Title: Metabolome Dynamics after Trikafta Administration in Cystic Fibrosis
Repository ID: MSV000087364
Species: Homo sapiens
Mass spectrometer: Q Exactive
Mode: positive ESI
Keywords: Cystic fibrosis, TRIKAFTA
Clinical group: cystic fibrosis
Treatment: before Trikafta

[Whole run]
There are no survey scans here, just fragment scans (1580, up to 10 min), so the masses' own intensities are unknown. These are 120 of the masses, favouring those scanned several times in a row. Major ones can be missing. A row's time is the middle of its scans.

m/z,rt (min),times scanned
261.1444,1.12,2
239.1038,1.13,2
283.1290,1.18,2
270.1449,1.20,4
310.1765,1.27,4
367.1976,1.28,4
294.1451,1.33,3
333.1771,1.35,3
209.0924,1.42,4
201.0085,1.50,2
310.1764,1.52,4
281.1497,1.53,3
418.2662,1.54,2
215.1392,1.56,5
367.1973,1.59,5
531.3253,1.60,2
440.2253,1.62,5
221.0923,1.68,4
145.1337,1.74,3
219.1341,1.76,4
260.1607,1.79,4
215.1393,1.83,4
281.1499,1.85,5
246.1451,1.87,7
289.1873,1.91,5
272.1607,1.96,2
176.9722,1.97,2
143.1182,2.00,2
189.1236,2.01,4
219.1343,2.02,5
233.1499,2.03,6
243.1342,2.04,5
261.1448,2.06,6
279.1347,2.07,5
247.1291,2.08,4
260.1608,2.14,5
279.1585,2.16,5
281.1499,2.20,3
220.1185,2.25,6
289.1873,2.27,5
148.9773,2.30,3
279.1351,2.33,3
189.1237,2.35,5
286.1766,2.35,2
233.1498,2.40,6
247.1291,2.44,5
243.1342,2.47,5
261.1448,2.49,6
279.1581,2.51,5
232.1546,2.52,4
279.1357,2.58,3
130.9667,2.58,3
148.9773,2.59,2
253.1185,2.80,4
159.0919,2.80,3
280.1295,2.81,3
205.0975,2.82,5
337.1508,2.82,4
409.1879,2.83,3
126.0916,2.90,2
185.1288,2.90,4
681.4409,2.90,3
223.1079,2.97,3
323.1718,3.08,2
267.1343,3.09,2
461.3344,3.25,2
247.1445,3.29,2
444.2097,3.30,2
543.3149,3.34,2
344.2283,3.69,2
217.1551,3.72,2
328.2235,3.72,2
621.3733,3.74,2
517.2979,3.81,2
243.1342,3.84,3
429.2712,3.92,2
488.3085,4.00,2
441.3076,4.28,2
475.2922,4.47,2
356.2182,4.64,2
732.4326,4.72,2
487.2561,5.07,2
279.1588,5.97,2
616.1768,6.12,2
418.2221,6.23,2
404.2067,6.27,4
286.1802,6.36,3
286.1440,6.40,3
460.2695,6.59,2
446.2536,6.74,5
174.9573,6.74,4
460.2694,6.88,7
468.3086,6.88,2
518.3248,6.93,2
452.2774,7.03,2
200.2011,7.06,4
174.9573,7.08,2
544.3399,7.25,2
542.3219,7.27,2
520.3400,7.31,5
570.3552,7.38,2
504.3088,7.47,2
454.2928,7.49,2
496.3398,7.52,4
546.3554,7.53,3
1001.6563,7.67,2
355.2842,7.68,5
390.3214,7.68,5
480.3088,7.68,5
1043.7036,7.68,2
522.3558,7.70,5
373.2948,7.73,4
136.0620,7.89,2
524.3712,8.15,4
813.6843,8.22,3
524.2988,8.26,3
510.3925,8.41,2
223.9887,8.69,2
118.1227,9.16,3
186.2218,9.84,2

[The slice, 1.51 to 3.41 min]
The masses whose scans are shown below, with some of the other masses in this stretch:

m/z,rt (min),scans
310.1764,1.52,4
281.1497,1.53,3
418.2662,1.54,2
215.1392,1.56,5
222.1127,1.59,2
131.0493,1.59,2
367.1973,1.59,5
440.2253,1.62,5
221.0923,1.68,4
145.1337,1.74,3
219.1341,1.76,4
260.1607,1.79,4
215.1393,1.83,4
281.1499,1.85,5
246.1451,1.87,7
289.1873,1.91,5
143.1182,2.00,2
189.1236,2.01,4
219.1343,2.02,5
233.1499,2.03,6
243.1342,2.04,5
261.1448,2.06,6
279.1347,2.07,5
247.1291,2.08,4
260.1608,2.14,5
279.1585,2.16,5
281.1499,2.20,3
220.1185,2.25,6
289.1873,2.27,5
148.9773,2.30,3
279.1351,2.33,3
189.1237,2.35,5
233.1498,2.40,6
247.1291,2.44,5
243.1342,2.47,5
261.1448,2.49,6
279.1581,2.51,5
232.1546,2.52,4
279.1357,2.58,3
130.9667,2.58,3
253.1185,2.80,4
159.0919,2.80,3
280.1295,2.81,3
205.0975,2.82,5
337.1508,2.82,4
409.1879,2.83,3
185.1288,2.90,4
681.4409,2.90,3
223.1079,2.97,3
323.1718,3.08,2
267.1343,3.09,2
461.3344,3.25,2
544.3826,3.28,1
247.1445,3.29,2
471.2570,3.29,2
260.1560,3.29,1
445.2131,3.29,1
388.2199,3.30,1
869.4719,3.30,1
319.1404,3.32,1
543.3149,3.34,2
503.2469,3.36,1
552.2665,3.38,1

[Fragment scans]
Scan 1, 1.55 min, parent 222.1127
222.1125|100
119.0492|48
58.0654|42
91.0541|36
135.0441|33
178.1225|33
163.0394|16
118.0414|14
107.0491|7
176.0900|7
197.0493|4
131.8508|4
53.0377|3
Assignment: The ion is C12H16NO3+.
Annotated peaks:
- m/z 53.0377 C4H5+
- m/z 58.0654 C3H8N+
- m/z 91.0541 C7H7+
- m/z 107.0491 C7H7O+
- m/z 118.0414 C8H6O+•
- m/z 119.0492 C8H7O+
- m/z 135.0441 C8H7O2+
- m/z 163.0394 C9H7O3+
- m/z 178.1225 C11H16NO+
- m/z 222.1125 C12H16NO3+ (precursor)

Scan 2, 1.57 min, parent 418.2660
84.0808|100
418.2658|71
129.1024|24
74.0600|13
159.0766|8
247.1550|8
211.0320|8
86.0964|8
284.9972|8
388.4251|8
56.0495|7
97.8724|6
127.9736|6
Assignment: Ion C18H36N5O6+, likely [M+H]+ of C18H35N5O6; structure open.
Annotated peaks:
- m/z 56.0495 C3H6N+
- m/z 74.0600 C3H8NO+
- m/z 84.0808 C5H10N+
- m/z 86.0964 C5H12N+
- m/z 129.1024 C6H13N2O+
- m/z 159.0766 C6H11N2O3+
- m/z 247.1550 C12H23O5+
- m/z 418.2658 C18H36N5O6+ (precursor)
Possible structures for C18H35N5O6 [M+H]+ (probability):
- CC(C)CC(NC(=O)C(NC(=O)CNC(=O)C(N)CCCCN)C(C)O)C(=O)O (in silico): 0.07
- CCC(C)C(NC(=O)C(NC(=O)CNC(=O)C(N)CCCCN)C(C)O)C(=O)O (in silico): 0.03
- other: 0.90

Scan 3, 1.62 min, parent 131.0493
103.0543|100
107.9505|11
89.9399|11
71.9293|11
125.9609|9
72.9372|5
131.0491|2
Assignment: Cinnamic acid, C9H8O2, [M+H-H2O]+, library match (level 2). SMILES O=C(O)C=Cc1ccccc1.
Annotated peaks:
- m/z 103.0543 C8H7+
- m/z 131.0491 C9H7O+ (precursor)

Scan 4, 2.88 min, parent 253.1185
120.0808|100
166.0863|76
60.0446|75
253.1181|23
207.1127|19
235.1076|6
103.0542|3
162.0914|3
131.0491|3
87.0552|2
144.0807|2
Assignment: [M+H]+ of C12H16N2O4. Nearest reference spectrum Ser-phe, O=C(NC(Cc1ccccc1)C(=O)O)C(N)CO; the fit is partial, so an isomer is as likely.
Annotated peaks:
- m/z 60.0446 C2H6NO+
- m/z 87.0552 C3H7N2O+
- m/z 120.0808 C8H10N+
- m/z 131.0491 C9H7O+
- m/z 144.0807 C10H10N+
- m/z 162.0914 C10H12NO+
- m/z 166.0863 C9H12NO2+
- m/z 207.1127 C11H15N2O2+
- m/z 235.1076 C12H15N2O3+
- m/z 253.1181 C12H17N2O4+ (precursor)

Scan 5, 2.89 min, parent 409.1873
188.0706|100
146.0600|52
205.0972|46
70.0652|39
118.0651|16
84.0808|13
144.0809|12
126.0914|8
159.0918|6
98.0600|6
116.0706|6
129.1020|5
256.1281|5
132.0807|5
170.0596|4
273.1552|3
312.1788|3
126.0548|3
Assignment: The ion is C22H25N4O4+. Class: Indoles and derivatives.
Annotated peaks:
- m/z 70.0652 C4H8N+
- m/z 84.0808 C5H10N+
- m/z 98.0600 C5H8NO+
- m/z 116.0706 C5H10NO2+
- m/z 118.0651 C8H8N+
- m/z 126.0914 C7H12NO+
- m/z 129.1020 C6H13N2O+
- m/z 132.0807 C9H10N+
- m/z 144.0809 C10H10N+
- m/z 146.0600 C9H8NO+
- m/z 159.0918 C10H11N2+
- m/z 170.0596 C11H8NO+
- m/z 188.0706 C11H10NO2+
- m/z 205.0972 C11H13N2O2+

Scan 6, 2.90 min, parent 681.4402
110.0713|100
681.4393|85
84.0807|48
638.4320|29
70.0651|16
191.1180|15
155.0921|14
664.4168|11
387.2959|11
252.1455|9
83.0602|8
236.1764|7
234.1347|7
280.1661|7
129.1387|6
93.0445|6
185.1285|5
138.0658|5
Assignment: Ion C31H57N10O7+, likely [M+H]+ of C31H56N10O7; structure open.
Annotated peaks:
- m/z 70.0651 C4H8N+
- m/z 83.0602 C4H7N2+
- m/z 84.0807 C5H10N+
- m/z 93.0445 C5H5N2+
- m/z 110.0713 C5H8N3+
- m/z 129.1387 C7H17N2+
- m/z 138.0658 C6H8N3O+
- m/z 155.0921 C6H11N4O+
- m/z 185.1285 C9H17N2O2+
- m/z 191.1180 C11H15N2O+
- m/z 234.1347 C11H16N5O+
- m/z 236.1764 C13H22N3O+
- m/z 252.1455 C11H18N5O2+
- m/z 280.1661 C14H22N3O3+
- m/z 387.2959 C19H39N4O4+
- m/z 664.4168 C31H54N9O7+
- m/z 681.4393 C31H57N10O7+ (precursor)

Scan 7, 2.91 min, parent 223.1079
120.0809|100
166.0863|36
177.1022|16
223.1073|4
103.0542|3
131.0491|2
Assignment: Putatively Glycyl-L-phenylalanine (C11H14N2O3, [M+H]+): OC(=O)C(Cc1ccccc1)NC(=O)CN.
Annotated peaks:
- m/z 103.0542 C8H7+
- m/z 120.0809 C8H10N+ phenylalanine immonium
- m/z 131.0491 C9H7O+
- m/z 166.0863 C9H12NO2+ from *NC(Cc1ccccc1)C(=O)O
- m/z 177.1022 C10H13N2O+
- m/z 223.1073 C11H15N2O3+ (precursor)

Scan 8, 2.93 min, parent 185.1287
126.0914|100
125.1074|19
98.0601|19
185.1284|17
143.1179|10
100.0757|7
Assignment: The ion is C9H17N2O2+.
Annotated peaks:
- m/z 98.0601 C5H8NO+
- m/z 100.0757 C5H10NO+
- m/z 125.1074 C7H13N2+
- m/z 126.0914 C7H12NO+
- m/z 143.1179 C7H15N2O+
- m/z 185.1284 C9H17N2O2+ (precursor)

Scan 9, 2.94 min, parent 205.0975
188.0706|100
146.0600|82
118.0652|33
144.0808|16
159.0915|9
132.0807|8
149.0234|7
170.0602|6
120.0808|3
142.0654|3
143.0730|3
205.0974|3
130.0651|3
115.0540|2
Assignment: Level 2: Tryptophan | C11H12N2O2 | [M+H]+ | OC(=O)C(N)Cc1c[nH]c2ccccc12.
Annotated peaks:
- m/z 115.0540 C9H7+
- m/z 118.0652 C8H8N+ from *c1c[nH]c2ccccc12
- m/z 130.0651 C9H8N+ indolylmethyl (quinolinium)
- m/z 132.0807 C9H10N+ from *Cc1c[nH]c2ccccc12
- m/z 142.0654 C10H8N+
- m/z 144.0808 C10H10N+
- m/z 146.0600 C9H8NO+
- m/z 159.0915 C10H11N2+ tryptophan immonium
- m/z 170.0602 C11H8NO+
- m/z 188.0706 C11H10NO2+
- m/z 205.0974 C11H13N2O2+ (precursor)

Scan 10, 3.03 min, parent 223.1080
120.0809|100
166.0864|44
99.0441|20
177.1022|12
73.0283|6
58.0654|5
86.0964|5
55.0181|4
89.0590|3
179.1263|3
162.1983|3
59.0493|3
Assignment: Glycyl-phenylalanine, NCC(=O)NC(Cc1ccccc1)C(=O)O or a close isomer (C11H14N2O3, [M+H]+).
Annotated peaks:
- m/z 55.0181 C3H3O+
- m/z 58.0654 C3H8N+
- m/z 73.0283 C3H5O2+
- m/z 86.0964 C5H12N+
- m/z 99.0441 C5H7O2+
- m/z 120.0809 C8H10N+
- m/z 166.0864 C9H12NO2+
- m/z 177.1022 C10H13N2O+

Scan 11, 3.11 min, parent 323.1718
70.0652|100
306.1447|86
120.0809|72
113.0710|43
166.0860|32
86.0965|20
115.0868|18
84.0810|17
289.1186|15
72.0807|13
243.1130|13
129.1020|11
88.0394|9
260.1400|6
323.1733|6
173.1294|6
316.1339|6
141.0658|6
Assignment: Ion C15H23N4O4+, likely [M+H]+ of C15H22N4O4; structure open. Class: Carboxylic acids and derivatives.
Annotated peaks:
- m/z 70.0652 C4H8N+
- m/z 72.0807 C4H10N+
- m/z 84.0810 C5H10N+
- m/z 86.0965 C5H12N+
- m/z 88.0394 C3H6NO2+
- m/z 113.0710 C5H9N2O+
- m/z 115.0868 C5H11N2O+
- m/z 120.0809 C8H10N+
- m/z 129.1020 C6H13N2O+
- m/z 141.0658 C6H9N2O2+
- m/z 166.0860 C9H12NO2+
- m/z 173.1294 C8H17N2O2+
- m/z 243.1130 C14H15N2O2+
- m/z 260.1400 C14H18N3O2+
- m/z 306.1447 C15H20N3O4+
- m/z 323.1733 C15H23N4O4+ (precursor)
Possible structures for C15H22N4O4 [M+H]+ (probability):
- NC(=O)NCCCC(N)C(=O)NC(Cc1ccccc1)C(=O)O (in silico): 0.21
- other: 0.79

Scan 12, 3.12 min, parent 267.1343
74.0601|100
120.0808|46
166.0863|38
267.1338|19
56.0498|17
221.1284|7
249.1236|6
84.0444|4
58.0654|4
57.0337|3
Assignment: [M+H]+ of H-Thr-Phe-OH (C13H18N2O4); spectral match. CC(O)C(N)C(=O)NC(Cc1ccccc1)C(=O)O.
Annotated peaks:
- m/z 56.0498 C3H6N+
- m/z 57.0337 C3H5O+
- m/z 58.0654 C3H8N+
- m/z 74.0601 C3H8NO+
- m/z 84.0444 C4H6NO+
- m/z 120.0808 C8H10N+ phenylalanine immonium
- m/z 166.0863 C9H12NO2+ from *NC(Cc1ccccc1)C(=O)O
- m/z 221.1284 C12H17N2O2+
- m/z 249.1236 C13H17N2O3+
- m/z 267.1338 C13H19N2O4+ (precursor)

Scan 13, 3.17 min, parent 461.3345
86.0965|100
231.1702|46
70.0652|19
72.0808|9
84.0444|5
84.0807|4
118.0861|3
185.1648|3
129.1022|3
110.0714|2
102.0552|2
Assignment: The ion is C22H45N4O6+. Class: Carboxylic acids and derivatives.
Annotated peaks:
- m/z 70.0652 C4H8N+
- m/z 72.0808 C4H10N+
- m/z 84.0444 C4H6NO+
- m/z 84.0807 C5H10N+
- m/z 86.0965 C5H12N+
- m/z 231.1702 C11H23N2O3+

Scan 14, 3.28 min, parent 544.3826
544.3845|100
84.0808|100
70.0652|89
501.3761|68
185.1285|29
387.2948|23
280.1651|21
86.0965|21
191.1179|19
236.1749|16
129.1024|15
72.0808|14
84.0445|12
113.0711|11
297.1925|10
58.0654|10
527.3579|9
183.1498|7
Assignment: Ion C25H50N7O6+, likely [M+H]+ of C25H49N7O6; structure open.
Annotated peaks:
- m/z 58.0654 C3H8N+
- m/z 70.0652 C4H8N+
- m/z 72.0808 C4H10N+
- m/z 84.0445 C4H6NO+
- m/z 84.0808 C5H10N+
- m/z 86.0965 C5H12N+
- m/z 113.0711 C5H9N2O+
- m/z 129.1024 C6H13N2O+
- m/z 183.1498 C10H19N2O+
- m/z 185.1285 C9H17N2O2+
- m/z 191.1179 C11H15N2O+
- m/z 236.1749 C13H22N3O+
- m/z 280.1651 C14H22N3O3+
- m/z 297.1925 C14H25N4O3+
- m/z 501.3761 C24H49N6O5+
- m/z 544.3845 C25H50N7O6+ (precursor)

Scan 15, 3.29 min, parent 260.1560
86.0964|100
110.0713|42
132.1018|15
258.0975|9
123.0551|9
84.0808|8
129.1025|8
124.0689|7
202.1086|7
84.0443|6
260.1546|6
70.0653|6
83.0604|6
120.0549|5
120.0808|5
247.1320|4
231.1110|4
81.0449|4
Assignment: Low-mass fragments fit 132.1018 C6H14NO2+, 129.1025 C6H13N2O+. No formula scored well. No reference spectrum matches.

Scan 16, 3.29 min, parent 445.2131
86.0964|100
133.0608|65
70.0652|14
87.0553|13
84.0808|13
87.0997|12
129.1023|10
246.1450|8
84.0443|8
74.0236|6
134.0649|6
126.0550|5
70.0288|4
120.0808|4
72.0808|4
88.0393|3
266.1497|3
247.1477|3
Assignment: Ion C18H30N5O8+, likely [M+H]+ of C18H29N5O8; structure open. The selected precursor is its M+1 isotope peak.

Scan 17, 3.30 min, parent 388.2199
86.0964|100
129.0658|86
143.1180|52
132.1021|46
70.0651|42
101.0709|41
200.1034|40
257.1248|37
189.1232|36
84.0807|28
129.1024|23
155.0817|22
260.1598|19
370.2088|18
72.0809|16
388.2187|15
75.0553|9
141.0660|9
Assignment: Ion C16H30N5O6+, likely [M+H]+ of C16H29N5O6; structure open.
Annotated peaks:
- m/z 70.0651 C4H8N+
- m/z 72.0809 C4H10N+
- m/z 75.0553 C2H7N2O+
- m/z 84.0807 C5H10N+
- m/z 86.0964 C5H12N+
- m/z 101.0709 C4H9N2O+
- m/z 129.0658 C5H9N2O2+
- m/z 129.1024 C6H13N2O+
- m/z 132.1021 C6H14NO2+
- m/z 141.0660 C6H9N2O2+
- m/z 143.1180 C7H15N2O+
- m/z 155.0817 C7H11N2O2+
- m/z 189.1232 C8H17N2O3+
- m/z 200.1034 C8H14N3O3+
- m/z 257.1248 C10H17N4O4+
- m/z 260.1598 C11H22N3O4+
- m/z 370.2088 C16H28N5O5+
- m/z 388.2187 C16H30N5O6+ (precursor)

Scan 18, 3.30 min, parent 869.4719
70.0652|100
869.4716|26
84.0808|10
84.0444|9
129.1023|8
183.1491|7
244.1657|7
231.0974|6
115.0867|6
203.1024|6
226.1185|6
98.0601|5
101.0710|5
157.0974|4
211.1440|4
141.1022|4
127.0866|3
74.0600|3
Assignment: The ion is C38H65N10O13+. Class: Polypeptides. This scan alone may not settle the call.
Annotated peaks:
- m/z 70.0652 C4H8N+
- m/z 84.0444 C4H6NO+
- m/z 84.0808 C5H10N+
- m/z 98.0601 C5H8NO+
- m/z 101.0710 C4H9N2O+
- m/z 115.0867 C5H11N2O+
- m/z 129.1023 C6H13N2O+
- m/z 157.0974 C7H13N2O2+
- m/z 183.1491 C10H19N2O+
- m/z 203.1024 C8H15N2O4+
- m/z 211.1440 C11H19N2O2+
- m/z 226.1185 C10H16N3O3+
- m/z 231.0974 C9H15N2O5+
- m/z 244.1657 C11H22N3O3+
- m/z 869.4716 C38H65N10O13+ (precursor)

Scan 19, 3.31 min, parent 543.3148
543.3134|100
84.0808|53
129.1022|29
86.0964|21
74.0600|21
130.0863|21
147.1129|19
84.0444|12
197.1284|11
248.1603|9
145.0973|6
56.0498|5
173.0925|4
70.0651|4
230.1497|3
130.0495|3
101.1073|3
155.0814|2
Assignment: Ion C24H43N6O8+, likely [M+H]+ of C24H42N6O8; structure open.
Annotated peaks:
- m/z 56.0498 C3H6N+
- m/z 70.0651 C4H8N+
- m/z 74.0600 C3H8NO+
- m/z 84.0444 C4H6NO+
- m/z 84.0808 C5H10N+
- m/z 86.0964 C5H12N+
- m/z 101.1073 C5H13N2+
- m/z 129.1022 C6H13N2O+
- m/z 130.0495 C5H8NO3+
- m/z 130.0863 C6H12NO2+
- m/z 145.0973 C6H13N2O2+
- m/z 147.1129 C6H15N2O2+
- m/z 155.0814 C7H11N2O2+
- m/z 173.0925 C7H13N2O3+
- m/z 197.1284 C10H17N2O2+
- m/z 230.1497 C10H20N3O3+
- m/z 248.1603 C10H22N3O4+
- m/z 543.3134 C24H43N6O8+ (precursor)
Possible structures for C24H42N6O8 [M+H]+ (probability):
- CC(C)CC(NC(=O)C1CCC(=O)N1)C(=O)NC(C)C(=O)NC(C(=O)NC(CCCCN)C(=O)O)C(C)O (in silico): 0.11
- other: 0.89

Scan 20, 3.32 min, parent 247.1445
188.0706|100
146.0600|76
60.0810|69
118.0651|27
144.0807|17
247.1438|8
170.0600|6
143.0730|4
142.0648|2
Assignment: C14H18N2O2, seen as [M+H]+. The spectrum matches Hypaphorine, C[N+](C)(C)C(Cc1c[nH]c2ccccc12)C(=O)[O-] (MSI level 2).
Annotated peaks:
- m/z 60.0810 C3H10N+ protonated trimethylamine
- m/z 118.0651 C8H8N+ from *c1c[nH]c2ccccc12
- m/z 142.0648 C10H8N+
- m/z 144.0807 C10H10N+
- m/z 146.0600 C9H8NO+
- m/z 170.0600 C11H8NO+
- m/z 188.0706 C11H10NO2+
- m/z 247.1438 C14H19N2O2+ (precursor)

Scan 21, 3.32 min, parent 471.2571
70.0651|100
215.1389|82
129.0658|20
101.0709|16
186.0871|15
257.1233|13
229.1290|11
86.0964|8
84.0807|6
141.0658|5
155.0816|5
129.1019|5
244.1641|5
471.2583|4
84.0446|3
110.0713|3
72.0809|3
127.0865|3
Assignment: The ion is C20H35N6O7+.
Annotated peaks:
- m/z 70.0651 C4H8N+
- m/z 84.0807 C5H10N+
- m/z 86.0964 C5H12N+
- m/z 101.0709 C4H9N2O+
- m/z 129.0658 C5H9N2O2+
- m/z 129.1019 C6H13N2O+
- m/z 141.0658 C6H9N2O2+
- m/z 155.0816 C7H11N2O2+
- m/z 186.0871 C7H12N3O3+
- m/z 215.1389 C10H19N2O3+
- m/z 229.1290 C9H17N4O3+
- m/z 471.2583 C20H35N6O7+ (precursor)

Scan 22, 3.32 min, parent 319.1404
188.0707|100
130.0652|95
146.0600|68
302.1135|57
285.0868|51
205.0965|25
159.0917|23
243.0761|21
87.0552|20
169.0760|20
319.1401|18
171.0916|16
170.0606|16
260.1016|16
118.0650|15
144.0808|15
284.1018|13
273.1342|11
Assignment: Likely Asn-Trp, NC(=O)CC(N)C(=O)NC(Cc1c[nH]c2ccccc12)C(=O)O or a close isomer (C15H18N4O4, [M+H]+).
Annotated peaks:
- m/z 87.0552 C3H7N2O+
- m/z 118.0650 C8H8N+
- m/z 130.0652 C9H8N+
- m/z 144.0808 C10H10N+
- m/z 146.0600 C9H8NO+
- m/z 159.0917 C10H11N2+
- m/z 169.0760 C11H9N2+
- m/z 170.0606 C11H8NO+
- m/z 171.0916 C11H11N2+
- m/z 188.0707 C11H10NO2+
- m/z 205.0965 C11H13N2O2+
- m/z 243.0761 C13H11N2O3+
- m/z 273.1342 C14H17N4O2+
- m/z 284.1018 C15H14N3O3+
- m/z 302.1135 C15H16N3O4+
- m/z 319.1401 C15H19N4O4+ (precursor)

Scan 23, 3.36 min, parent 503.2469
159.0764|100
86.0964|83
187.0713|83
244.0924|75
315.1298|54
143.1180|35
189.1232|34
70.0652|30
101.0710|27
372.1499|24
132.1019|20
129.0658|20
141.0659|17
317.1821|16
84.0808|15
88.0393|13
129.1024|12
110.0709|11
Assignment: Ion C20H35N6O9+, likely [M+H]+ of C20H34N6O9; structure open.
Annotated peaks:
- m/z 70.0652 C4H8N+
- m/z 84.0808 C5H10N+
- m/z 86.0964 C5H12N+
- m/z 88.0393 C3H6NO2+
- m/z 101.0710 C4H9N2O+
- m/z 110.0709 C5H8N3+
- m/z 129.0658 C5H9N2O2+
- m/z 129.1024 C6H13N2O+
- m/z 132.1019 C6H14NO2+
- m/z 141.0659 C6H9N2O2+
- m/z 143.1180 C7H15N2O+
- m/z 159.0764 C6H11N2O3+
- m/z 187.0713 C7H11N2O4+
- m/z 189.1232 C8H17N2O3+
- m/z 244.0924 C9H14N3O5+
- m/z 315.1298 C12H19N4O6+
- m/z 317.1821 C13H25N4O5+
- m/z 372.1499 C14H22N5O7+

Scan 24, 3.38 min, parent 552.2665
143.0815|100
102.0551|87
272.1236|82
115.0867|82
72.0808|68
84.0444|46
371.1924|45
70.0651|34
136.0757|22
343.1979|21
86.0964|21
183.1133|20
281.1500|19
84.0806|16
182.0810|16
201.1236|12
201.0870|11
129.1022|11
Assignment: Low-mass fragments fit 143.0815 C6H11N2O2+, 136.0757 C8H10NO+, 129.1022 C6H13N2O+, 115.0867 C5H11N2O+, 102.0551 C4H8NO2+, 86.0964 C5H12N+, 84.0806 C5H10N+, 84.0444 C4H6NO+, 72.0808 C4H10N+, 70.0651 C4H8N+. Candidate ion formulas, none certain: C25H38N5O9+, score 0.14. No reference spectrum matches.

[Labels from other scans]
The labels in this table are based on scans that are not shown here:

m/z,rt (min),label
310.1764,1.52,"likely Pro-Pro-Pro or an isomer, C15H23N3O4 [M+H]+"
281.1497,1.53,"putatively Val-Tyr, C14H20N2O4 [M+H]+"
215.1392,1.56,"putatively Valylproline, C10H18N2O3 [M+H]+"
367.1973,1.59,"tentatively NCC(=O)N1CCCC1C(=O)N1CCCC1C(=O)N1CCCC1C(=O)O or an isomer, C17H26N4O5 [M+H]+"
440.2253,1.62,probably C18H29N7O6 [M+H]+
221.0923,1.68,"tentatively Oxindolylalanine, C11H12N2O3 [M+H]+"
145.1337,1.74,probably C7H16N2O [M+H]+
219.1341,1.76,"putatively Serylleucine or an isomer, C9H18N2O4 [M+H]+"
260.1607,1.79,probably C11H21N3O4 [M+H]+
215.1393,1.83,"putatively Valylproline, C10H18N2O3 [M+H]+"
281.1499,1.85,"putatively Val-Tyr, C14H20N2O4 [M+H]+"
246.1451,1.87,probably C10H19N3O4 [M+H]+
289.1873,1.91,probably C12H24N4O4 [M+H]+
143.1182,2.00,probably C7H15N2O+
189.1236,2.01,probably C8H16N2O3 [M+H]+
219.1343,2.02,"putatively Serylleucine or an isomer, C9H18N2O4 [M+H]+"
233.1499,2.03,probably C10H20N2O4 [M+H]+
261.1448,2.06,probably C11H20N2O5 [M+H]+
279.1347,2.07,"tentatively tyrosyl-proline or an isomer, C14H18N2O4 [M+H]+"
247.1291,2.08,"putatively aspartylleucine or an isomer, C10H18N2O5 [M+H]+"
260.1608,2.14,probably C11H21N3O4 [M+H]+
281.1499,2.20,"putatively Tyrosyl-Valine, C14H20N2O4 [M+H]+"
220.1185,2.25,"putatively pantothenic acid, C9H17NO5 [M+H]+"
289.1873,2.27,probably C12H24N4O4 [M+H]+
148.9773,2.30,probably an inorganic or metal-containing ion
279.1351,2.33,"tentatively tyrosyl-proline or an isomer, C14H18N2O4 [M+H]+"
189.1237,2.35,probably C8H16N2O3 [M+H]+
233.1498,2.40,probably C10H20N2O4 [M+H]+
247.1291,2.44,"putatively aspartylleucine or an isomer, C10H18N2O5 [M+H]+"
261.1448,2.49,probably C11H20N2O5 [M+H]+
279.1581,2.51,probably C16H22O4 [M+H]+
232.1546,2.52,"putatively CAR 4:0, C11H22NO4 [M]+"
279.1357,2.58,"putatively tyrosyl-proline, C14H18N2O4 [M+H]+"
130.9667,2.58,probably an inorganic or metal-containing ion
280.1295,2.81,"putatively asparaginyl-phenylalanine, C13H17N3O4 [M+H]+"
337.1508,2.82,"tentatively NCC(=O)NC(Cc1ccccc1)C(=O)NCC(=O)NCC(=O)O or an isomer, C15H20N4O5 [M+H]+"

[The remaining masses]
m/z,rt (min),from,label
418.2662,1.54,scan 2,probably C18H35N5O6 [M+H]+
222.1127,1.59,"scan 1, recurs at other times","C12H16NO3+ (perhaps background, or a peak's tail)"
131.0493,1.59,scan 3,"putatively Cinnamic acid, C9H8O2 [M+H-H2O]+"
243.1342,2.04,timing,probably [M+H-H2O]+ of the molecule that gives 261.1448 (C11H20N2O5)
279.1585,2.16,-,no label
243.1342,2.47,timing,probably [M+H-H2O]+ of the molecule that gives 261.1448 (C11H20N2O5)
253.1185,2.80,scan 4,"tentatively Ser-phe or an isomer, C12H16N2O4 [M+H]+"
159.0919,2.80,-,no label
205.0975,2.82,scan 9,"putatively Tryptophan, C11H12N2O2 [M+H]+"
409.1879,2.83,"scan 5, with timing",probably [2M+H]+ of the molecule that gives 205.0975 (putatively Tryptophan)
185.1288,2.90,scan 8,C9H17N2O2+
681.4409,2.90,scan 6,probably C31H56N10O7 [M+H]+
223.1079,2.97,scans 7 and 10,"putatively Glycyl-L-phenylalanine, C11H14N2O3 [M+H]+"
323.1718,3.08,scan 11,probably C15H22N4O4 [M+H]+
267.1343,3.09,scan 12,"putatively H-Thr-Phe-OH, C13H18N2O4 [M+H]+"
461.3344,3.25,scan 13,C22H45N4O6+
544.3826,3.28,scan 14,probably C25H49N7O6 [M+H]+
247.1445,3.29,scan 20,"putatively Hypaphorine, C14H18N2O2 [M+H]+"
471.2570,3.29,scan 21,C20H35N6O7+
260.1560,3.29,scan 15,no label
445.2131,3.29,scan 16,perhaps an isotope peak of C18H30N5O8+
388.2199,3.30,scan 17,probably C16H29N5O6 [M+H]+
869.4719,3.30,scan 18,probably C38H65N10O13+
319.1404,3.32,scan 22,"likely Asn-Trp or an isomer, C15H18N4O4 [M+H]+"
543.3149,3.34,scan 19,probably C24H42N6O8 [M+H]+
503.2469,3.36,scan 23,probably C20H34N6O9 [M+H]+
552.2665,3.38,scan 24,no label

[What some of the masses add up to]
- At 2.06 min, 2 masses probably come from one molecule, C11H20N2O5: 261.1448 [M+H]+ and 243.1342 [M+H-H2O]+.
- At 2.49 min, 2 masses probably come from one molecule, C11H20N2O5: 261.1448 [M+H]+ and 243.1342 [M+H-H2O]+.
- At 2.82 min, 2 masses probably come from one molecule, putatively Tryptophan (C11H12N2O2): 205.0975 [M+H]+ and 409.1879 [2M+H]+.